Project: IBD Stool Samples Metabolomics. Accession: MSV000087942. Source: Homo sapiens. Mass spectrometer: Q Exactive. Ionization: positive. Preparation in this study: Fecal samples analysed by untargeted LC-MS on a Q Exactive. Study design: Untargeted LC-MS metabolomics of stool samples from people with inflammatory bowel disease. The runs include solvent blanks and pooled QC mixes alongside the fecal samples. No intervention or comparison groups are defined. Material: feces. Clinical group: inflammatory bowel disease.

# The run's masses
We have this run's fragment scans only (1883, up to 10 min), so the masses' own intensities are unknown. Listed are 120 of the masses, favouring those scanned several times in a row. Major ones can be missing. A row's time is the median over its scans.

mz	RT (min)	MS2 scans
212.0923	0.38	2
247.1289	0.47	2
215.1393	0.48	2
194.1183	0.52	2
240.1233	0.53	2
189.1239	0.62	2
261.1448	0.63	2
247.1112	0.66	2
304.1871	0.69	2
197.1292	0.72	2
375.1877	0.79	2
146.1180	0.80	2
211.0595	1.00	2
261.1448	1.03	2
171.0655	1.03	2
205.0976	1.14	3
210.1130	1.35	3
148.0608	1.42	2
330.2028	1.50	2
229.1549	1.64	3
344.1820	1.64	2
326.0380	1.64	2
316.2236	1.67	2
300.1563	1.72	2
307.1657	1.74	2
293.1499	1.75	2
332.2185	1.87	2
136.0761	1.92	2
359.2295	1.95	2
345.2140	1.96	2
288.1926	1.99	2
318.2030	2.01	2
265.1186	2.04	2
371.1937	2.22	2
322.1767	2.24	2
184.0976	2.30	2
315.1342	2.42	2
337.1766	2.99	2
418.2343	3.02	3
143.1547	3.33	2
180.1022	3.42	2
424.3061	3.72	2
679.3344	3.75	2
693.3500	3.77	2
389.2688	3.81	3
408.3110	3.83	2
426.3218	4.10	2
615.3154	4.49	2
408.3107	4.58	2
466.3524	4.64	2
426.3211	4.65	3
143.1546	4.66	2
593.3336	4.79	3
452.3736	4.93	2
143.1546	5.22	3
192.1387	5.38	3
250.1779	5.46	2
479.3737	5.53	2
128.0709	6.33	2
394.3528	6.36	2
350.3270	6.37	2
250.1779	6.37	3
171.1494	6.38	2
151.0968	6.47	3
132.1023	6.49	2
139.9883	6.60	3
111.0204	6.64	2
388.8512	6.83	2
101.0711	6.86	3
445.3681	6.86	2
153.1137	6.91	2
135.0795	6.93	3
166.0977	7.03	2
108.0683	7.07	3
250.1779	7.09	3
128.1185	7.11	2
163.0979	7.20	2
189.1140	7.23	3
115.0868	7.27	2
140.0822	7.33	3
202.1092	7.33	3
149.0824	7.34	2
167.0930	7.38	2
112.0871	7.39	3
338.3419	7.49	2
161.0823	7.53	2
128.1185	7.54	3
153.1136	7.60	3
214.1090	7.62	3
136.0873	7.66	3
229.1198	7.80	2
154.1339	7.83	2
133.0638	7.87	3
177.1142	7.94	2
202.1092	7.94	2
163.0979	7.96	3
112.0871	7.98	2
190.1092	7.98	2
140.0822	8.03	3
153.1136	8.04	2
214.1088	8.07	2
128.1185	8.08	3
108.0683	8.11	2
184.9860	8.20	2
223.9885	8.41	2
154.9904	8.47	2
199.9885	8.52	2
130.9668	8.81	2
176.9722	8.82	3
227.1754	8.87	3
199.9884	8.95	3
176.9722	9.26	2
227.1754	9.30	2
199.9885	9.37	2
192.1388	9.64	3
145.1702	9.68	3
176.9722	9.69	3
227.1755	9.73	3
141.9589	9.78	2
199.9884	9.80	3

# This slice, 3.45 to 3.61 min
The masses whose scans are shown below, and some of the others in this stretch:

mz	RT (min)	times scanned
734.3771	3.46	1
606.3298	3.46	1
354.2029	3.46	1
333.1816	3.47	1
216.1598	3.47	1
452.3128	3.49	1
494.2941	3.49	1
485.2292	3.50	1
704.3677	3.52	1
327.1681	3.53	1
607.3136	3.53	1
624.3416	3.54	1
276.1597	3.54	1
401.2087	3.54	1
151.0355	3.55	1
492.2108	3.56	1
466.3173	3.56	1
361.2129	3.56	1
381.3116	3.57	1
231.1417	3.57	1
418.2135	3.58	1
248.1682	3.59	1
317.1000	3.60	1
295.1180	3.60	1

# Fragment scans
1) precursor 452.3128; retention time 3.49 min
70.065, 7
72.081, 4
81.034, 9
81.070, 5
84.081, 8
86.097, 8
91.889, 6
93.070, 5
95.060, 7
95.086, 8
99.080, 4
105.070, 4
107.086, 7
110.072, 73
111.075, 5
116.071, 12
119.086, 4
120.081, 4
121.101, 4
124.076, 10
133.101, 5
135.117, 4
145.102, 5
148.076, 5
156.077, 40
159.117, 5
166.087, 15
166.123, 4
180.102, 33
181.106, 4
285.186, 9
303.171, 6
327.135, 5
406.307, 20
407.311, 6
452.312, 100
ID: Likely formula C24H41N3O5 ([M+H]+, ion C24H42N3O5+).
Peak assignments: m/z 452.312 C24H42N3O5+ precursor | m/z 406.307 C23H40N3O3+ loss of CH2O2 | m/z 180.102 C10H14NO2+ | m/z 166.123 C10H16NO+ | m/z 166.087 C9H12NO2+ | m/z 159.117 C12H15+ | m/z 156.077 C6H10N3O2+ | m/z 148.076 C9H10NO+ | m/z 145.102 C11H13+ | m/z 135.117 C10H15+ | m/z 133.101 C10H13+ | m/z 124.076 C7H10NO+ | m/z 121.101 C9H13+ | m/z 120.081 C8H10N+ | m/z 119.086 C9H11+ | m/z 116.071 C5H10NO2+ | m/z 110.072 C5H8N3+ | m/z 107.086 C8H11+ | m/z 105.070 C8H9+ | m/z 99.080 C6H11O+ | m/z 95.086 C7H11+ | m/z 95.060 C5H7N2+ | m/z 93.070 C7H9+ | m/z 86.097 C5H12N+ | m/z 84.081 C5H10N+ | m/z 81.070 C6H9+ | m/z 81.034 C5H5O+ | m/z 72.081 C4H10N+ | m/z 70.065 C4H8N+
Chance of each structure for C24H41N3O5 [M+H]+: O=C(O)CCCCCCCCCCCCCCCCC(=O)NC(Cc1cnc[nH]1)C(=O)O (in silico): 0.12 | O=C(CCCCCCCC1OC1CCCCCCCCO)NC(Cc1cnc[nH]1)C(=O)O (in silico): 0.07 | none of these: 0.81

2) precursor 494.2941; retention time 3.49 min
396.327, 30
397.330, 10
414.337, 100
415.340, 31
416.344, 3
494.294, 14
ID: Likely formula C27H43NO5S ([M+H]+, ion C27H44NO5S+).
Peak assignments: m/z 494.294 C27H44NO5S+ precursor | m/z 414.337 C27H44NO2+ loss of SO3 | m/z 396.327 C27H42NO+ loss of H2O4S

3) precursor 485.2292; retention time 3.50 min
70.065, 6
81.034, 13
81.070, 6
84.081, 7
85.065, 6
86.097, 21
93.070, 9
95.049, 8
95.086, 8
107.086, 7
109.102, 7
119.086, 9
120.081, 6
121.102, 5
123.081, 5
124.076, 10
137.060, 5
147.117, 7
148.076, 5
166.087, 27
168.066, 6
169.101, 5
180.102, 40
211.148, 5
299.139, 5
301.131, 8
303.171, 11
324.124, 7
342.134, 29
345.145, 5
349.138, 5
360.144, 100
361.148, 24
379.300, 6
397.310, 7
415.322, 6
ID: Best ion formula, uncertain: C25H30N6NaO3+. A better scan would help confirm this.
Peak assignments: m/z 360.144 C18H19N5NaO2+ | m/z 342.134 C18H17N5NaO+ | m/z 324.124 C18H15N5Na+ | m/z 303.171 C17H23N2O3+ | m/z 301.131 C18H18N2NaO+ | m/z 211.148 C16H19+ | m/z 180.102 C10H14NO2+ | m/z 169.101 C13H13+ | m/z 168.066 C8H10NO3+ | m/z 166.087 C9H12NO2+ | m/z 148.076 C9H10NO+ | m/z 147.117 C11H15+ | m/z 137.060 C8H9O2+ | m/z 124.076 C7H10NO+ | m/z 123.081 C8H11O+ | m/z 121.102 C9H13+ | m/z 120.081 C8H10N+ | m/z 119.086 C9H11+ | m/z 109.102 C8H13+ | m/z 107.086 C8H11+ | m/z 95.086 C7H11+ | m/z 95.049 C6H7O+ | m/z 93.070 C7H9+ | m/z 86.097 C5H12N+ | m/z 85.065 C5H9O+ | m/z 84.081 C5H10N+ | m/z 81.070 C6H9+ | m/z 81.034 C5H5O+ | m/z 70.065 C4H8N+

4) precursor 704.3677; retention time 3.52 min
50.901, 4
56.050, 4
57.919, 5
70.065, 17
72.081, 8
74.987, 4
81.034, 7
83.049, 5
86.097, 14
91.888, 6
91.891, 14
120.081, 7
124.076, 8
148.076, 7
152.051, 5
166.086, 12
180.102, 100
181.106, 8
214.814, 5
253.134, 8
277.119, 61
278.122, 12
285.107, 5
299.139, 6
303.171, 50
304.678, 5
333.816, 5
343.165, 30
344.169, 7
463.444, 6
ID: Low-mass fragments fit 124.076 C7H10NO+, 120.081 C8H10N+, 86.097 C5H12N+, 83.049 C5H7O+, 81.034 C5H5O+, 72.081 C4H10N+, 70.065 C4H8N+. Commonly read as 70.065 (proline immonium), though other structures fit.

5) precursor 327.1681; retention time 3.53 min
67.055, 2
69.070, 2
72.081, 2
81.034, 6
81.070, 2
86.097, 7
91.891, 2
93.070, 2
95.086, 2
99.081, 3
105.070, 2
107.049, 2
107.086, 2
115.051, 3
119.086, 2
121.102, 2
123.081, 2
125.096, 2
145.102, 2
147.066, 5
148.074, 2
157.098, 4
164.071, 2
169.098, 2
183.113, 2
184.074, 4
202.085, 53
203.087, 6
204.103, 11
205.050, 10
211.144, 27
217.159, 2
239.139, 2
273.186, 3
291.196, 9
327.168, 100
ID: Likely formula C17H24N2O3 ([M+Na]+, ion C17H24N2NaO3+).
Peak assignments: m/z 327.168 C17H24N2NaO3+ precursor | m/z 239.139 C12H19N2O3+ loss of C5H5Na | m/z 211.144 C11H19N2O2+ | m/z 204.103 C12H14NO2+ | m/z 202.085 C10H13NNaO2+ | m/z 183.113 C9H15N2O2+ | m/z 169.098 C8H13N2O2+ | m/z 157.098 C7H13N2O2+ | m/z 123.081 C8H11O+ | m/z 121.102 C9H13+ | m/z 115.051 C4H7N2O2+ | m/z 105.070 C8H9+ | m/z 99.081 C6H11O+ | m/z 95.086 C7H11+ | m/z 86.097 C5H12N+ | m/z 81.070 C6H9+ | m/z 81.034 C5H5O+ | m/z 72.081 C4H10N+

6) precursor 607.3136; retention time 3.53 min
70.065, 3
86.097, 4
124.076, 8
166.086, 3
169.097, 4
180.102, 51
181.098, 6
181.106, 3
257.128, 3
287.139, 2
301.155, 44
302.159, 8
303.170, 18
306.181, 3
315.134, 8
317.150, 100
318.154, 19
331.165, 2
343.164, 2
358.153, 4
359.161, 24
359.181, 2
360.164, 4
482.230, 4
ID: Likely formula C33H42N4O7 ([M+H]+, ion C33H43N4O7+).
Peak assignments: m/z 482.230 C26H32N3O6+ | m/z 359.161 C19H23N2O5+ | m/z 317.150 C17H21N2O4+ | m/z 315.134 C17H19N2O4+ | m/z 303.170 C17H23N2O3+ | m/z 301.155 C17H21N2O3+ | m/z 181.098 C9H13N2O2+ | m/z 180.102 C10H14NO2+ | m/z 169.097 C8H13N2O2+ | m/z 124.076 C7H10NO+ | m/z 86.097 C5H12N+

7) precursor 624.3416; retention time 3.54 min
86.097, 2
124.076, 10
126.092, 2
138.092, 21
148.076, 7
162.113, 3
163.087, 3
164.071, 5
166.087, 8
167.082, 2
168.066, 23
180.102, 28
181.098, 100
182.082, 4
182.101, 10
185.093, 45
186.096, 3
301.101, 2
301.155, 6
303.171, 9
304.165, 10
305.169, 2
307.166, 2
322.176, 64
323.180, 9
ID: Elutes with scan 6, and the two masses fit one molecule, C33H42N4O7, as [M+H]+ there and [M+NH4]+ here. From this scan alone: Low-mass fragments fit 168.066 C8H10NO3+, 138.092 C8H12NO+, 124.076 C7H10NO+.

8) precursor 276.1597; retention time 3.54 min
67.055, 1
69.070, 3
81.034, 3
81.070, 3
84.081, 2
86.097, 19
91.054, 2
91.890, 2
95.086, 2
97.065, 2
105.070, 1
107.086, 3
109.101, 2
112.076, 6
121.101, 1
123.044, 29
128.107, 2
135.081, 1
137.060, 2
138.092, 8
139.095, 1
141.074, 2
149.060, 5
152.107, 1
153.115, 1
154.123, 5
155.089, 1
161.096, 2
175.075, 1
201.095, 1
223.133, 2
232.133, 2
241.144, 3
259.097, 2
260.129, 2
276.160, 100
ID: Likely formula C16H21NO3 ([M+H]+, ion C16H22NO3+).
Peak assignments: m/z 276.160 C16H22NO3+ precursor | m/z 260.129 C15H18NO3+ loss of CH4 | m/z 232.133 C14H18NO2+ loss of C2H4O | m/z 223.133 C13H19O3+ loss of C3H3N | m/z 175.075 C11H11O2+ | m/z 161.096 C11H13O+ | m/z 154.123 C9H16NO+ | m/z 152.107 C9H14NO+ | m/z 149.060 C9H9O2+ | m/z 138.092 C8H12NO+ | m/z 137.060 C8H9O2+ | m/z 135.081 C9H11O+ | m/z 128.107 C7H14NO+ | m/z 123.044 C7H7O2+ | m/z 121.101 C9H13+ | m/z 112.076 C6H10NO+ | m/z 109.101 C8H13+ | m/z 107.086 C8H11+ | m/z 105.070 C8H9+ | m/z 97.065 C6H9O+ | m/z 95.086 C7H11+ | m/z 91.054 C7H7+ | m/z 86.097 C5H12N+ | m/z 84.081 C5H10N+ | m/z 81.070 C6H9+ | m/z 81.034 C5H5O+ | m/z 69.070 C5H9+ | m/z 67.055 C5H7+
Chance of each structure for C16H21NO3 [M+H]+: O=C(C=CCCc1ccc(O)c(O)c1)N1CCCCC1 (in silico): 0.18 | none of these: 0.82

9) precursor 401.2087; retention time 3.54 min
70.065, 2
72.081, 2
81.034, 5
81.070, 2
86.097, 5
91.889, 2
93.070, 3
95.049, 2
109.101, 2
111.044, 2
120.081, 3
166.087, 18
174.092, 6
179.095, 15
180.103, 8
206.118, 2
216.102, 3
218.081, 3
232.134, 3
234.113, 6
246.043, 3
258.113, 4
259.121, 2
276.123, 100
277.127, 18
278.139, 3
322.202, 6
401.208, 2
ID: Best ion formula, uncertain: C22H29N2O5+.
Peak assignments: m/z 401.208 C22H29N2O5+ precursor | m/z 276.123 C15H18NO4+ | m/z 258.113 C15H16NO3+ | m/z 234.113 C13H16NO3+ | m/z 180.103 C10H14NO2+ | m/z 179.095 C10H13NO2+• | m/z 174.092 C11H12NO+ | m/z 166.087 C9H12NO2+ | m/z 86.097 C5H12N+ | m/z 81.034 C5H5O+

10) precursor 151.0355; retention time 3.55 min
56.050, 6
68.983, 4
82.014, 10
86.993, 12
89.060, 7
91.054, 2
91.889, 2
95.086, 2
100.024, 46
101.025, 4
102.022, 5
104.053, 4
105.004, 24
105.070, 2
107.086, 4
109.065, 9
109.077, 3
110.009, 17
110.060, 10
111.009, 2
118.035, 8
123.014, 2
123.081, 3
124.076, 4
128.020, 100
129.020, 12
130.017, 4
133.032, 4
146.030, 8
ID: Likely magnesium adduct ion: MgC5H7N2O2+.

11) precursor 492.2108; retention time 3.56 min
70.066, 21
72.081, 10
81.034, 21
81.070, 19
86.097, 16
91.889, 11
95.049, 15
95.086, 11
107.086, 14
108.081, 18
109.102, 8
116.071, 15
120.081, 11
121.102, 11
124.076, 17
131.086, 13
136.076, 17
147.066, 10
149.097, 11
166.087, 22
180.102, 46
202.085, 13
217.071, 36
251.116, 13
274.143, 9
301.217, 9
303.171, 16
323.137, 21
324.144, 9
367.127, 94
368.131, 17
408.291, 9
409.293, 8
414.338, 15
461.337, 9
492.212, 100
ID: Best ion formula, uncertain: C25H31N3NaO6+.
Peak assignments: m/z 492.212 C25H31N3NaO6+ precursor | m/z 367.127 C18H20N2NaO5+ | m/z 324.144 C16H22NO6+ | m/z 323.137 C17H20N2NaO3+ | m/z 303.171 C17H23N2O3+ | m/z 301.217 C20H29O2+ | m/z 274.143 C16H20NO3+ | m/z 251.116 C14H16N2NaO+ | m/z 217.071 C9H13O6+ | m/z 202.085 C10H13NNaO2+ | m/z 180.102 C10H14NO2+ | m/z 166.087 C9H12NO2+ | m/z 149.097 C10H13O+ | m/z 147.066 C6H11O4+ | m/z 136.076 C8H10NO+ | m/z 131.086 C10H11+ | m/z 124.076 C7H10NO+ | m/z 121.102 C9H13+ | m/z 120.081 C8H10N+ | m/z 116.071 C5H10NO2+ | m/z 109.102 C8H13+ | m/z 108.081 C7H10N+ | m/z 107.086 C8H11+ | m/z 95.086 C7H11+ | m/z 95.049 C6H7O+ | m/z 86.097 C5H12N+ | m/z 81.070 C6H9+ | m/z 81.034 C5H5O+ | m/z 72.081 C4H10N+ | m/z 70.066 C4H8N+

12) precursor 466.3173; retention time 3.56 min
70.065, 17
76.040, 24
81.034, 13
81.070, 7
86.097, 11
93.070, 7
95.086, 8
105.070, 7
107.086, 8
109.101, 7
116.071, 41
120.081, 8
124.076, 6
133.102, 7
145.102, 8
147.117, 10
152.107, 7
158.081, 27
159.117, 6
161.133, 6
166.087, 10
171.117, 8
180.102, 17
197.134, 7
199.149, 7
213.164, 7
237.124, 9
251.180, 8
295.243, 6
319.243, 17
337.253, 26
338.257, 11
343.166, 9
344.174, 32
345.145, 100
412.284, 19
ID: Best ion formula, uncertain: C26H44NO6+.
Peak assignments: m/z 412.284 C26H38NO3+ loss of 3 H2O | m/z 337.253 C24H33O+ | m/z 319.243 C24H31+ | m/z 251.180 C19H23+ | m/z 213.164 C16H21+ | m/z 199.149 C15H19+ | m/z 197.134 C15H17+ | m/z 180.102 C10H14NO2+ | m/z 171.117 C13H15+ | m/z 166.087 C9H12NO2+ | m/z 161.133 C12H17+ | m/z 159.117 C12H15+ | m/z 158.081 C7H12NO3+ | m/z 152.107 C9H14NO+ | m/z 147.117 C11H15+ | m/z 145.102 C11H13+ | m/z 133.102 C10H13+ | m/z 109.101 C8H13+ | m/z 107.086 C8H11+ | m/z 105.070 C8H9+ | m/z 95.086 C7H11+ | m/z 93.070 C7H9+ | m/z 81.070 C6H9+ | m/z 81.034 C5H5O+

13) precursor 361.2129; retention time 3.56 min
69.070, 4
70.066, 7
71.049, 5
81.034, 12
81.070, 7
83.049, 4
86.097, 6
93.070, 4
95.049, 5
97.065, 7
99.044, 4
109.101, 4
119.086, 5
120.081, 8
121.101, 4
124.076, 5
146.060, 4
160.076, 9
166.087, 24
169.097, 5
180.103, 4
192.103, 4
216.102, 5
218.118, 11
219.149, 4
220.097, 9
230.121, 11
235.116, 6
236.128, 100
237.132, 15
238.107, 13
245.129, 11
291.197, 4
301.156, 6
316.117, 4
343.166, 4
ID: Low-mass fragments fit 124.076 C7H10NO+, 120.081 C8H10N+, 97.065 C6H9O+, 95.049 C6H7O+, 86.097 C5H12N+, 81.070 C6H9+, 81.034 C5H5O+, 70.066 C4H8N+. Candidate ion formulas, none certain: C20H29N2O4+ 0.36.

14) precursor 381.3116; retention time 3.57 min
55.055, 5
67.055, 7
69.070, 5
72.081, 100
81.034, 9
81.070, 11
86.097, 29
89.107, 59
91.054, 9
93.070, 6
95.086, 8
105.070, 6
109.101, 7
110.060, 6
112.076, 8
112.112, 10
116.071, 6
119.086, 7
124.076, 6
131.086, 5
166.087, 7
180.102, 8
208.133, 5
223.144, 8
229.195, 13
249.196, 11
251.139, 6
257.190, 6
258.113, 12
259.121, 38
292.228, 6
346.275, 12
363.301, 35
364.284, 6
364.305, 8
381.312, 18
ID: Likely formula C22H40N2O3 ([M+H]+, ion C22H41N2O3+).
Peak assignments: m/z 381.312 C22H41N2O3+ precursor | m/z 364.284 C22H38NO3+ loss of NH3 | m/z 363.301 C22H39N2O2+ loss of H2O | m/z 346.275 C22H36NO2+ loss of H2O + NH3 | m/z 292.228 C18H30NO2+ loss of C4H11NO | m/z 249.196 C15H25N2O+ | m/z 223.144 C12H19N2O2+ | m/z 208.133 C12H18NO2+ | m/z 180.102 C10H14NO2+ | m/z 166.087 C9H12NO2+ | m/z 131.086 C10H11+ | m/z 124.076 C7H10NO+ | m/z 119.086 C9H11+ | m/z 116.071 C5H10NO2+ | m/z 112.112 C7H14N+ | m/z 112.076 C6H10NO+ | m/z 110.060 C6H8NO+ | m/z 109.101 C8H13+ | m/z 105.070 C8H9+ | m/z 95.086 C7H11+ | m/z 93.070 C7H9+ | m/z 91.054 C7H7+ | m/z 89.107 C4H13N2+ | m/z 86.097 C5H12N+ | m/z 81.070 C6H9+ | m/z 81.034 C5H5O+ | m/z 72.081 C4H10N+ | m/z 69.070 C5H9+ | m/z 67.055 C5H7+ | m/z 55.055 C4H7+

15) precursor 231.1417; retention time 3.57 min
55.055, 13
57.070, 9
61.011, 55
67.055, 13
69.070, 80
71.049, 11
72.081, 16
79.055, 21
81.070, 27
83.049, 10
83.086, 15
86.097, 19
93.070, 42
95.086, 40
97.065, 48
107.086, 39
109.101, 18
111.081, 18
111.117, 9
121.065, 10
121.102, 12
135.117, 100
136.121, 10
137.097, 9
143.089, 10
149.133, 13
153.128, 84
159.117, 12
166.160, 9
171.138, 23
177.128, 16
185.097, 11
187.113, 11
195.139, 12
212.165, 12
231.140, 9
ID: Low-mass fragments fit 171.138 C10H19O2+, 153.128 C10H17O+, 111.117 C8H15+, 111.081 C7H11O+, 109.101 C8H13+, 97.065 C6H9O+, 95.086 C7H11+, 83.086 C6H11+, 83.049 C5H7O+, 81.070 C6H9+, 72.081 C4H10N+, 71.049 C4H7O+, 69.070 C5H9+, 67.055 C5H7+, 57.070 C4H9+, 55.055 C4H7+.

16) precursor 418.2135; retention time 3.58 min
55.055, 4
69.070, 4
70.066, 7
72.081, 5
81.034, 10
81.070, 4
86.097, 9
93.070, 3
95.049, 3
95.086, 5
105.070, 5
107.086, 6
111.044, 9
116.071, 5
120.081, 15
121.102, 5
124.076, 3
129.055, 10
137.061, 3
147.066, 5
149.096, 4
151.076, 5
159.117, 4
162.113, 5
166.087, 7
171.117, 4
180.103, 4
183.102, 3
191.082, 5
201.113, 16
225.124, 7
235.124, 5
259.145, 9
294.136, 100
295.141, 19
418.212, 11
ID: Low-mass fragments fit 166.087 C9H12NO2+, 147.066 C6H11O4+, 129.055 C6H9O3+, 120.081 C8H10N+, 111.044 C6H7O2+, 107.086 C8H11+, 86.097 C5H12N+, 81.034 C5H5O+, 70.066 C4H8N+. Candidate ion formulas, none certain: C25H28N3O3+ 0.08.

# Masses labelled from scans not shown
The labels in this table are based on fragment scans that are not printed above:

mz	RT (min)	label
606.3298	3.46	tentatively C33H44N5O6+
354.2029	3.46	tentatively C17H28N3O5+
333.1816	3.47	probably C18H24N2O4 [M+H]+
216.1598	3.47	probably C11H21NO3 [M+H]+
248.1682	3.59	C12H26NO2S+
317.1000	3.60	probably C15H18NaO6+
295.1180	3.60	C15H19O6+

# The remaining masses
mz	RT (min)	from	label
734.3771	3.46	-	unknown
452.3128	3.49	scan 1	probably C24H41N3O5 [M+H]+
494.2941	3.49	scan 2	probably C27H43NO5S [M+H]+
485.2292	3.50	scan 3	tentatively C25H30N6NaO3+
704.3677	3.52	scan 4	unknown
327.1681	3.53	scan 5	probably C17H24N2O3 [M+Na]+
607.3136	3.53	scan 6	probably C33H42N4O7 [M+H]+
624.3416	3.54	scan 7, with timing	probably [M+NH4]+ of the molecule that gives 607.3136 (C33H42N4O7)
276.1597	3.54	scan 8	probably C16H21NO3 [M+H]+
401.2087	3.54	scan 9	tentatively C22H29N2O5+
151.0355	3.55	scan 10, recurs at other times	probably a magnesium adduct ion (perhaps background, or a peak's tail)
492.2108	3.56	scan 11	tentatively C25H31N3NaO6+
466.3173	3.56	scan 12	tentatively C26H44NO6+
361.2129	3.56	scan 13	unknown
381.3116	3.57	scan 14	probably C22H40N2O3 [M+H]+
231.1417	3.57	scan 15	unknown
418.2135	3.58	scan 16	unknown

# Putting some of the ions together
- At 3.53 min, 2 masses probably come from one molecule, C33H42N4O7: 607.3136 [M+H]+ and 624.3416 [M+NH4]+.